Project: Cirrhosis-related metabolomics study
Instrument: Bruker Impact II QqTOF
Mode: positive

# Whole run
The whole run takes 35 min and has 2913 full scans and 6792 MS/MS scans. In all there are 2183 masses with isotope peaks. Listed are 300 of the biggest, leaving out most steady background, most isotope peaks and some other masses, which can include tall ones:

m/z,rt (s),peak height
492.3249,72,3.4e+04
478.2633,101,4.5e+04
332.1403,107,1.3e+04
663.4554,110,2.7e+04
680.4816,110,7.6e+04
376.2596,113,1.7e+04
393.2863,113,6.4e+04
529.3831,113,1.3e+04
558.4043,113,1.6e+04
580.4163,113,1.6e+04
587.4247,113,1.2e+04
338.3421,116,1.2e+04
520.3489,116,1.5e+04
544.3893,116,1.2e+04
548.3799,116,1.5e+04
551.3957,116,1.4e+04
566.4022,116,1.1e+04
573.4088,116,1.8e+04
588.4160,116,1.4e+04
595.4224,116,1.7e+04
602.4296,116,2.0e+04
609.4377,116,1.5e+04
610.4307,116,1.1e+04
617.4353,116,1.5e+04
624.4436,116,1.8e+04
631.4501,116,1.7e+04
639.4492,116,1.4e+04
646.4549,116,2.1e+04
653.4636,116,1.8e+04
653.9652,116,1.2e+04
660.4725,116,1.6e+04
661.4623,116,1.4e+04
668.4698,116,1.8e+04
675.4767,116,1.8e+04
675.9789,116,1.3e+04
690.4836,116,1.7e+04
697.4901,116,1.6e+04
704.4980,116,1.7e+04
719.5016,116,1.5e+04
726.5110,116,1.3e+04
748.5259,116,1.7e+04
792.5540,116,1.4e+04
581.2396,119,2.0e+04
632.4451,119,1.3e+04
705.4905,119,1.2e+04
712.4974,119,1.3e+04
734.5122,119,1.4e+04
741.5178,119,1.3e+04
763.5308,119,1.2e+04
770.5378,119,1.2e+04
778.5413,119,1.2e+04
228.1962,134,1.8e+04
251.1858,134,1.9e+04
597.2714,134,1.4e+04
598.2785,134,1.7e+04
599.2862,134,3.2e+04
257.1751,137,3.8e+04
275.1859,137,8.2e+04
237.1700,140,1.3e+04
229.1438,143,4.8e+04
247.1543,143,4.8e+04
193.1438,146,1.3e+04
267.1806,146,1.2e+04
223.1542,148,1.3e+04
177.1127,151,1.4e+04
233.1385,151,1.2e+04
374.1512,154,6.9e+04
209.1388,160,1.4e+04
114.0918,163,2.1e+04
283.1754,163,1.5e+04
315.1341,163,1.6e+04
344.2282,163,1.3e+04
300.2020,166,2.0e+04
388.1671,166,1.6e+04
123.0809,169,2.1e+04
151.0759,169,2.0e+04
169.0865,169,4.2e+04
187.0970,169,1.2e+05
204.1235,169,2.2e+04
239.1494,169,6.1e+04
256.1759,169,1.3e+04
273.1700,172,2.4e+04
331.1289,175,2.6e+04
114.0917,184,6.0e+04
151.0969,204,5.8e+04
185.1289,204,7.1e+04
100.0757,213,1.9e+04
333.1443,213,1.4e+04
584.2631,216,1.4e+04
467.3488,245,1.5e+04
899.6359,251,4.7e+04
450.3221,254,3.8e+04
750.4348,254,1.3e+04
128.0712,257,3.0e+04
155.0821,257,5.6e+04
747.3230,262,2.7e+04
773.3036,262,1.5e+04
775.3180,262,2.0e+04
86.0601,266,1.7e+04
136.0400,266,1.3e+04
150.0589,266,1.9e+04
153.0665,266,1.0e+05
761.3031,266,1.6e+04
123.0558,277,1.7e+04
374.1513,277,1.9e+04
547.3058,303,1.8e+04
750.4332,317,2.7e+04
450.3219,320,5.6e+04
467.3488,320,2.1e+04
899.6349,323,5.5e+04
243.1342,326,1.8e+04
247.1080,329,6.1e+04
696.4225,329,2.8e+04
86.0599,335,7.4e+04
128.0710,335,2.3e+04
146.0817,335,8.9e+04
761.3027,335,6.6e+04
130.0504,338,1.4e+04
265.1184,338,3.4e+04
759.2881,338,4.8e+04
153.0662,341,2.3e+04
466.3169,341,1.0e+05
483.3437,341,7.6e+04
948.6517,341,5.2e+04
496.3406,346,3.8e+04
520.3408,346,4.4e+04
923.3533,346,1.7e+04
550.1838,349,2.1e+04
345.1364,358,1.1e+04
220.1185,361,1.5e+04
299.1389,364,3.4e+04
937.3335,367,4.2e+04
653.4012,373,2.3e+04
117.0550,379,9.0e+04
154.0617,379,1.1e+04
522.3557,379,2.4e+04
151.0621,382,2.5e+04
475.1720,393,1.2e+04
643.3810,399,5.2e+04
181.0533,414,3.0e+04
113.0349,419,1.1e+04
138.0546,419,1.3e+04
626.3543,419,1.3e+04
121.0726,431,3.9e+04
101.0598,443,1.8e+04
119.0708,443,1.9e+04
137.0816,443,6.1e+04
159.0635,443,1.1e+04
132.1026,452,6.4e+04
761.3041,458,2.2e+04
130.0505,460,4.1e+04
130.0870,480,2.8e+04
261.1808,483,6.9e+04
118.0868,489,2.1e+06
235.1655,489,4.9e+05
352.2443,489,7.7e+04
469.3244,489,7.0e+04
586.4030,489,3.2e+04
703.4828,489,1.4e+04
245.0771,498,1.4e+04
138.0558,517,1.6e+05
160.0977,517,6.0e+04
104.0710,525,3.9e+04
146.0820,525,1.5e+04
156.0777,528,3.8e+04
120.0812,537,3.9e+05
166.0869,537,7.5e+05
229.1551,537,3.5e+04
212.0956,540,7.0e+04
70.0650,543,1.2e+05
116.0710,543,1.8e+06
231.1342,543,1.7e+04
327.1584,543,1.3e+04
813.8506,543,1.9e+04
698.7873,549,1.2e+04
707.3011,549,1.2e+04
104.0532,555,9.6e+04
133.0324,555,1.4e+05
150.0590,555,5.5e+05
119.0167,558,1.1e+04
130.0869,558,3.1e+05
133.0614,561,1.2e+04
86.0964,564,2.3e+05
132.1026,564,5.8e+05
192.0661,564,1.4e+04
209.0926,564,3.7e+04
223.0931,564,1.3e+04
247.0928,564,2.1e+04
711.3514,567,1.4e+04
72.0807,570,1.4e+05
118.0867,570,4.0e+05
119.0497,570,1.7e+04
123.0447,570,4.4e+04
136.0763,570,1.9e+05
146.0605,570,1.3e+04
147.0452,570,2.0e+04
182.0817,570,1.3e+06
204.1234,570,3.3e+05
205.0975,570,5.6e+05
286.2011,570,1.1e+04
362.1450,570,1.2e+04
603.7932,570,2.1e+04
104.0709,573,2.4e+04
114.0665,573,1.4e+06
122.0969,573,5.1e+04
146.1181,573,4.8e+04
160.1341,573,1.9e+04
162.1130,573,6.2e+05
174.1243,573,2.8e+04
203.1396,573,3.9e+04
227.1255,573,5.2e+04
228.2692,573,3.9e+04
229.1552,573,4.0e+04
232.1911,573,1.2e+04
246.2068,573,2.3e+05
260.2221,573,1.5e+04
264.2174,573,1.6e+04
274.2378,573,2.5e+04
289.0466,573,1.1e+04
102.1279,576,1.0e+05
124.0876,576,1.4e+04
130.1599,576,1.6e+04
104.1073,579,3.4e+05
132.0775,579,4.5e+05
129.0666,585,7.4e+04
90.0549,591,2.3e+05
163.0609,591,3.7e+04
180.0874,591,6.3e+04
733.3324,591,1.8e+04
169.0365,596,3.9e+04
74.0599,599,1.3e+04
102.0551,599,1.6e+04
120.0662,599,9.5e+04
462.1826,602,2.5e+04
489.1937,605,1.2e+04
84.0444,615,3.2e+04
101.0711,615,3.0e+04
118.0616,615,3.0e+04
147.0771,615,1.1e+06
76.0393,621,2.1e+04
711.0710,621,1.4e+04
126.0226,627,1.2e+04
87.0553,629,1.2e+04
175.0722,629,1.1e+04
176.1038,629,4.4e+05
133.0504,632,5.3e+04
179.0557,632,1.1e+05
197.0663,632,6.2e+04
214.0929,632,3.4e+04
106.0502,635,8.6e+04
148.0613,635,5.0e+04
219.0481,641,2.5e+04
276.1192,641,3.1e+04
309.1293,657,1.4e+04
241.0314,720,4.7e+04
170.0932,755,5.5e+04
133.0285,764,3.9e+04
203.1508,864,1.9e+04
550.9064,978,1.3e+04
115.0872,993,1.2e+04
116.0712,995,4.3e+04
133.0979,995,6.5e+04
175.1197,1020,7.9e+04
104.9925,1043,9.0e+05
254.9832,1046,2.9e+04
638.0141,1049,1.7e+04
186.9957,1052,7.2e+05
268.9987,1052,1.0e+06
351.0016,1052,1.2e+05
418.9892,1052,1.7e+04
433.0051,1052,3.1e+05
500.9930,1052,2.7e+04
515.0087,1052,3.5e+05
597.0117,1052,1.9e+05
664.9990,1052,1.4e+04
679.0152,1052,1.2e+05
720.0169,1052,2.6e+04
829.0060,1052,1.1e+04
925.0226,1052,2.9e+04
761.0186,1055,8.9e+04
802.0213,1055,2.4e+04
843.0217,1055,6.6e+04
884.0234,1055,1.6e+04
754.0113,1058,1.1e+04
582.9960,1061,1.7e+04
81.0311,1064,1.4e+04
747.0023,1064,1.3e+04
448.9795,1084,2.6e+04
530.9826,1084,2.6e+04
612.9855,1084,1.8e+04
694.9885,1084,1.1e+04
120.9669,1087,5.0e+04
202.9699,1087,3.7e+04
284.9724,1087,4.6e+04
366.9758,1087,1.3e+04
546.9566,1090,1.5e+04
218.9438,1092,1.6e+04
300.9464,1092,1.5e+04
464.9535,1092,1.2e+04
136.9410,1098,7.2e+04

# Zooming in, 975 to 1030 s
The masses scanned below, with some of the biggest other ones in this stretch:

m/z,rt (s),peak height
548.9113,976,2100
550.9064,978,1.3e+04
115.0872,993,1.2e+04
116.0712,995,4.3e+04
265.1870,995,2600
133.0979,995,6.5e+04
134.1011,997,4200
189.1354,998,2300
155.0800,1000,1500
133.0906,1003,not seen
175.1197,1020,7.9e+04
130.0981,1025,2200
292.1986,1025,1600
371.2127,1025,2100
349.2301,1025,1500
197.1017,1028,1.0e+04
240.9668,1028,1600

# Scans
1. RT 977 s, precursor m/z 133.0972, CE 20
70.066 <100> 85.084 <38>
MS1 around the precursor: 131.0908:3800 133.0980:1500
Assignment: Ion formula C5H13N2O2+; adduct and structure open.
Chance of each structure:
Proline, O=C(O)C1CCCN1 as [M+NH4]+ (8%)
Ornithine, NCCCC(N)C(=O)O as [M+H]+ (7%)
other (85%)
Peaks:
70.066: C4H8N+ (loss of CH5NO2)

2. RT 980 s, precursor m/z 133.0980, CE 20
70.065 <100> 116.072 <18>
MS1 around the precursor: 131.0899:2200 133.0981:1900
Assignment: [M+H]+ of C5H12N2O2; best candidate, uncertain: Ornithine, NCCCC(N)C(=O)O. Class: Carboxylic acids and derivatives.
Chance of each structure for C5H12N2O2 [M+H]+:
Ornithine, NCCCC(N)C(=O)O (67%)
other (33%)
Peaks:
70.065: C4H8N+ (loss of CH5NO2)
116.072: C5H10NO2+ (loss of NH3)

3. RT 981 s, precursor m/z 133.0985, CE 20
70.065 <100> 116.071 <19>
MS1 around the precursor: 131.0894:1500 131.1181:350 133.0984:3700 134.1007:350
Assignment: [M+H]+ of C5H12N2O2; best candidate, uncertain: Ornithine, NCCCC(N)C(=O)O. Class: Carboxylic acids and derivatives.
Chance of each structure for C5H12N2O2 [M+H]+:
Ornithine, NCCCC(N)C(=O)O (67%)
other (33%)
Peaks:
70.065: C4H8N+ (loss of CH5NO2)
116.071: C5H10NO2+ (loss of NH3)

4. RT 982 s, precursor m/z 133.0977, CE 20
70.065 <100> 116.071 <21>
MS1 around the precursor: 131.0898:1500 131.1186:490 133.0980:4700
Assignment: [M+H]+ of C5H12N2O2; best candidate, uncertain: Ornithine, NCCCC(N)C(=O)O. Class: Carboxylic acids and derivatives.
Chance of each structure for C5H12N2O2 [M+H]+:
Ornithine, NCCCC(N)C(=O)O (67%)
other (33%)
Peaks:
70.065: C4H8N+ (loss of CH5NO2)
116.071: C5H10NO2+ (loss of NH3)

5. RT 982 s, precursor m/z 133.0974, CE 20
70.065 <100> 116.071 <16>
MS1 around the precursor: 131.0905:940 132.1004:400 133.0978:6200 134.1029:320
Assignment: [M+H]+ of C5H12N2O2; best candidate, uncertain: Ornithine, NCCCC(N)C(=O)O. Class: Carboxylic acids and derivatives.
Chance of each structure for C5H12N2O2 [M+H]+:
Ornithine, NCCCC(N)C(=O)O (67%)
other (33%)
Peaks:
70.065: C4H8N+ (loss of CH5NO2)
116.071: C5H10NO2+ (loss of NH3)

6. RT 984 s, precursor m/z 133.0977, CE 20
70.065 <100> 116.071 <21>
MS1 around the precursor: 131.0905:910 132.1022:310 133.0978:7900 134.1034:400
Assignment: [M+H]+ of C5H12N2O2; best candidate, uncertain: Ornithine, NCCCC(N)C(=O)O. Class: Carboxylic acids and derivatives.
Chance of each structure for C5H12N2O2 [M+H]+:
Ornithine, NCCCC(N)C(=O)O (67%)
other (33%)
Peaks:
70.065: C4H8N+ (loss of CH5NO2)
116.071: C5H10NO2+ (loss of NH3)

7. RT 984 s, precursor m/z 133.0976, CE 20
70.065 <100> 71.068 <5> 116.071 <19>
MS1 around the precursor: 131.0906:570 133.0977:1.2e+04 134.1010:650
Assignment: [M+H]+ of C5H12N2O2; best candidate, uncertain: Ornithine, NCCCC(N)C(=O)O. Class: Carboxylic acids and derivatives.
Chance of each structure for C5H12N2O2 [M+H]+:
Ornithine, NCCCC(N)C(=O)O (67%)
other (33%)
Peaks:
70.065: C4H8N+ (loss of CH5NO2)
116.071: C5H10NO2+ (loss of NH3)

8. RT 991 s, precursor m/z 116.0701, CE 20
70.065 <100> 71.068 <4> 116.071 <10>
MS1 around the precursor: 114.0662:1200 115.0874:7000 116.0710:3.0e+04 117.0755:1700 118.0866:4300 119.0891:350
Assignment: Appears at about the same time as scan 2, and the two masses fit one molecule, C5H12N2O2, as [M+H]+ there and [M+H-NH3]+ here. Without that clue: [M+H]+ of C5H9NO2; best candidate, uncertain: Proline, O=C(O)C1CCCN1. Class: Carboxylic acids and derivatives.
Chance of each structure for C5H9NO2 [M+H]+:
Proline, O=C(O)C1CCCN1 (62%)
other (38%)
Peaks:
70.065: C4H8N+ (loss of CH2O2)
116.071: C5H10NO2+ (precursor)

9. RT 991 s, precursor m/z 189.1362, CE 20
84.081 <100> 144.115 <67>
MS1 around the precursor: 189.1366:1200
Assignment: Ion formula C7H17N4O2+; adduct and structure open. Class: Carboxylic acids and derivatives.
Peaks:
84.081: C5H10N+ (loss of C2H7N3O2)

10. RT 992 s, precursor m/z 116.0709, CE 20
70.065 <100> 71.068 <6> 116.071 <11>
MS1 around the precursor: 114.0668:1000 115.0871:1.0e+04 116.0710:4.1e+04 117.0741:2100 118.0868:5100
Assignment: This mass peaks at the same time as that of scan 2, and the two masses fit one molecule, C5H12N2O2, as [M+H]+ there and [M+H-NH3]+ here. From this scan alone: [M+H]+ of C5H9NO2; best candidate, uncertain: Proline, O=C(O)C1CCCN1. Class: Carboxylic acids and derivatives.
Chance of each structure for C5H9NO2 [M+H]+:
Proline, O=C(O)C1CCCN1 (62%)
other (38%)
Peaks:
70.065: C4H8N+ (loss of CH2O2)
116.071: C5H10NO2+ (precursor)

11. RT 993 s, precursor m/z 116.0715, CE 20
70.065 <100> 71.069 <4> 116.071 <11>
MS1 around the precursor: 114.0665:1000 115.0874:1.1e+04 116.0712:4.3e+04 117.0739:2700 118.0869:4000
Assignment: This mass peaks at the same time as that of scan 2, and the two masses fit one molecule, C5H12N2O2, as [M+H]+ there and [M+H-NH3]+ here. From this scan alone: [M+H]+ of C5H9NO2; best candidate, uncertain: Proline, O=C(O)C1CCCN1. Class: Carboxylic acids and derivatives.
Chance of each structure for C5H9NO2 [M+H]+:
Proline, O=C(O)C1CCCN1 (62%)
other (38%)
Peaks:
70.065: C4H8N+ (loss of CH2O2)
116.071: C5H10NO2+ (precursor)

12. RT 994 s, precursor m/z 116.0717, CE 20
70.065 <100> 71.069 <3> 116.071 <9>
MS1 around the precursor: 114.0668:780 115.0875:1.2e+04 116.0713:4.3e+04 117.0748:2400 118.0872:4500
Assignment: This mass peaks at the same time as that of scan 2, and the two masses fit one molecule, C5H12N2O2, as [M+H]+ there and [M+H-NH3]+ here. Without that clue: [M+H]+ of C5H9NO2; best candidate, uncertain: Proline, O=C(O)C1CCCN1. Class: Carboxylic acids and derivatives.
Chance of each structure for C5H9NO2 [M+H]+:
Proline, O=C(O)C1CCCN1 (62%)
other (38%)
Peaks:
70.065: C4H8N+ (loss of CH2O2)
116.071: C5H10NO2+ (precursor)

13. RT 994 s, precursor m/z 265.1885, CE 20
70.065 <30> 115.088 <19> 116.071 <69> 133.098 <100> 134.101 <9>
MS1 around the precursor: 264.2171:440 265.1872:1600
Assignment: This mass peaks at the same time as that of scan 2, and the two masses fit one molecule, C5H12N2O2, as [M+H]+ there and [2M+H]+ here. So this ion is probably C10H25N4O4+.
Peaks:
70.065: C4H8N+ (loss of C6H17N3O4)
115.088: C5H11N2O+ (loss of C5H14N2O3)
116.071: C5H10NO2+ (loss of C5H15N3O2)
133.098: C5H13N2O2+ (loss of C5H12N2O2)

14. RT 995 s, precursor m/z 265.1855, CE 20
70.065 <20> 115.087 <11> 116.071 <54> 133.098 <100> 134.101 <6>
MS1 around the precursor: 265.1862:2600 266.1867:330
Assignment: This mass peaks at the same time as that of scan 2, and the two masses fit one molecule, C5H12N2O2, as [M+H]+ there and [2M+H]+ here. So this ion is probably C10H25N4O4+.
Peaks:
70.065: C4H8N+ (loss of C6H17N3O4)
115.087: C5H11N2O+ (loss of C5H14N2O3)
116.071: C5H10NO2+ (loss of C5H15N3O2)
133.098: C5H13N2O2+ (loss of C5H12N2O2)

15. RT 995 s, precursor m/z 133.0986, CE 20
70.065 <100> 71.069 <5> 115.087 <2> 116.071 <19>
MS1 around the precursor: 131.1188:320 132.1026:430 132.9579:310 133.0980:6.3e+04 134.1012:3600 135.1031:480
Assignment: [M+H]+ of C5H12N2O2; best candidate, uncertain: Ornithine, NCCCC(N)C(=O)O. Class: Carboxylic acids and derivatives.
Chance of each structure for C5H12N2O2 [M+H]+:
Ornithine, NCCCC(N)C(=O)O (67%)
other (33%)
Peaks:
70.065: C4H8N+ (loss of CH5NO2)
116.071: C5H10NO2+ (loss of NH3)

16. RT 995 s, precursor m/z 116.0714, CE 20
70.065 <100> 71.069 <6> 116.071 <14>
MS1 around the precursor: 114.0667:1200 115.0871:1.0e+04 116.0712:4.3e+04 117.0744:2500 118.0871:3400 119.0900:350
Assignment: This mass peaks at the same time as that of scan 2, and the two masses fit one molecule, C5H12N2O2, as [M+H]+ there and [M+H-NH3]+ here. From this scan alone: [M+H]+ of C5H9NO2; best candidate, uncertain: Proline, O=C(O)C1CCCN1. Class: Carboxylic acids and derivatives.
Chance of each structure for C5H9NO2 [M+H]+:
Proline, O=C(O)C1CCCN1 (62%)
other (38%)
Peaks:
70.065: C4H8N+ (loss of CH2O2)
116.071: C5H10NO2+ (precursor)

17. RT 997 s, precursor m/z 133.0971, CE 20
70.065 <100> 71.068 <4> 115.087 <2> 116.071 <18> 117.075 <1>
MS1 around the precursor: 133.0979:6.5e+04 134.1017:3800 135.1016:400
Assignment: Ion formula C5H13N2O2+; adduct and structure open. Class: Carboxylic acids and derivatives.
Peaks:
70.065: C4H8N+ (loss of CH5NO2)
116.071: C5H10NO2+ (loss of NH3)

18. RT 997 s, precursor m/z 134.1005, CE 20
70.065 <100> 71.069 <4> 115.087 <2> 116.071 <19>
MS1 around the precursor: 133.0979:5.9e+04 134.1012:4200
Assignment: [M+H]+ of C5H12N2O2, probably Ornithine, NCCCC(N)C(=O)O. Class: Carboxylic acids and derivatives. What was isolated is the M+1 isotope of that ion.

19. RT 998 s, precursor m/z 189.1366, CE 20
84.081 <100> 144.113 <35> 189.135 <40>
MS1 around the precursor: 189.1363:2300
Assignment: Ion formula C7H17N4O2+; adduct and structure open. This scan alone may not settle the call.
Peaks:
84.081: C5H10N+ (loss of C2H7N3O2)
144.113: C6H14N3O+ (loss of CH3NO)
189.135: C7H17N4O2+ (precursor)

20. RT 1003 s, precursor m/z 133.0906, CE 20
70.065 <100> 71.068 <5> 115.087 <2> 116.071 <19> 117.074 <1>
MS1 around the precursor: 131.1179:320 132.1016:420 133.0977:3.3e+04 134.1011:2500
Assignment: No formula scored well. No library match.

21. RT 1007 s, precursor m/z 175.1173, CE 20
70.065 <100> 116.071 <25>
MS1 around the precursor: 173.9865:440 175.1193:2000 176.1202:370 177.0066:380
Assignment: [M+H]+ of C6H14N4O2; a weak lead is Arginine, NC(N)=NCCCC(N)C(=O)O or something close to it. Class: Carboxylic acids and derivatives.
Chance of each structure for C6H14N4O2 [M+H]+:
Arginine, NC(N)=NCCCC(N)C(=O)O (49%)
other (51%)
Peaks:
70.065: C4H8N+ (loss of C2H7N3O2)
116.071: C5H10NO2+ (loss of CH5N3)

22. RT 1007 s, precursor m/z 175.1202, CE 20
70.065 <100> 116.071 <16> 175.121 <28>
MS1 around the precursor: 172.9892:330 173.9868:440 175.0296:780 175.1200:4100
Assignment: [M+H]+ of C6H14N4O2, probably Arginine, NC(N)=NCCCC(N)C(=O)O. Class: Carboxylic acids and derivatives.
Chance of each structure for C6H14N4O2 [M+H]+:
Arginine, NC(N)=NCCCC(N)C(=O)O (78%)
other (22%)
Peaks:
70.065: C4H8N+ (loss of C2H7N3O2)
116.071: C5H10NO2+ (piece *CCCC(N)C(=O)O)
175.121: C6H15N4O2+ (precursor)

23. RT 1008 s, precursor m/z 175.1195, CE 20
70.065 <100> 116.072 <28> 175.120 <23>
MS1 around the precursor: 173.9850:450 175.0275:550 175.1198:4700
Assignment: [M+H]+ of C6H14N4O2, probably Arginine, NC(N)=NCCCC(N)C(=O)O. Class: Carboxylic acids and derivatives.
Chance of each structure for C6H14N4O2 [M+H]+:
Arginine, NC(N)=NCCCC(N)C(=O)O (78%)
other (22%)
Peaks:
70.065: C4H8N+ (loss of C2H7N3O2)
116.072: C5H10NO2+ (piece *CCCC(N)C(=O)O)
175.120: C6H15N4O2+ (precursor)

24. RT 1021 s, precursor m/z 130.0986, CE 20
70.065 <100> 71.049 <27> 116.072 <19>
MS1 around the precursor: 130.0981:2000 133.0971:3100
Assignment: Ion formula C5H12N3O+; adduct and structure open. May be an in-source fragment.
Peaks:
70.065: C4H8N+ (loss of CH4N2O)
71.049: C4H7O+ (loss of CH5N3)

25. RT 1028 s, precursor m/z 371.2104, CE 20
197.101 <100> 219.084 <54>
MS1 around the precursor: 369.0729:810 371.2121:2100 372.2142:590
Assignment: This mass peaks at the same time as that of scan 22, and together they fit one molecule, C6H14N4O2, as [M+H]+ there and [2M+Na]+ here. The ion is then C12H28N8NaO4+.

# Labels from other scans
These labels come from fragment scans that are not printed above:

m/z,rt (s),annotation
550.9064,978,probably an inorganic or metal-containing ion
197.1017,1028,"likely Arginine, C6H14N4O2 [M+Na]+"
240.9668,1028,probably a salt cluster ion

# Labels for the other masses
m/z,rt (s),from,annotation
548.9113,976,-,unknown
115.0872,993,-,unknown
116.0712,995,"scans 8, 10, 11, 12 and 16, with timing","tentatively Proline, C5H9NO2 [M+H]+, though it may just be [M+H-NH3]+ of the molecule that gives 133.0979 (tentatively Ornithine)"
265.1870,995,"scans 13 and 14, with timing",probably [2M+H]+ of the molecule that gives 133.0979 (tentatively Ornithine)
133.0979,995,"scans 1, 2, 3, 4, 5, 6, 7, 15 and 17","tentatively Ornithine, C5H12N2O2 [M+H]+"
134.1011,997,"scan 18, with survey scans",probably an isotope peak of 133.0979
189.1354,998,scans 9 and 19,C7H17N4O2+
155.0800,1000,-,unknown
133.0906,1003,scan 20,unknown
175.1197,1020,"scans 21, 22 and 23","likely Arginine, C6H14N4O2 [M+H]+"
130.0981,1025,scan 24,C5H12N3O+
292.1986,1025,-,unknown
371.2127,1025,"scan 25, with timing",probably [2M+Na]+ of the molecule that gives 175.1197 (likely Arginine)
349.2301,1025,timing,probably [2M+H]+ of the molecule that gives 197.1017 (likely Arginine)

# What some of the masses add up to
- At 995 s, 2 masses probably come from one molecule, tentatively Ornithine (C5H12N2O2): 133.0979 [M+H]+ and 265.1870 [2M+H]+.
- At 1020 s, 2 masses probably come from one molecule, likely Arginine (C6H14N4O2): 175.1197 [M+H]+ and 371.2127 [2M+Na]+.
- At 1028 s, 2 masses probably come from one molecule, likely Arginine (C6H14N4O2): 197.1017 [M+Na]+ and 349.2301 [2M+H]+.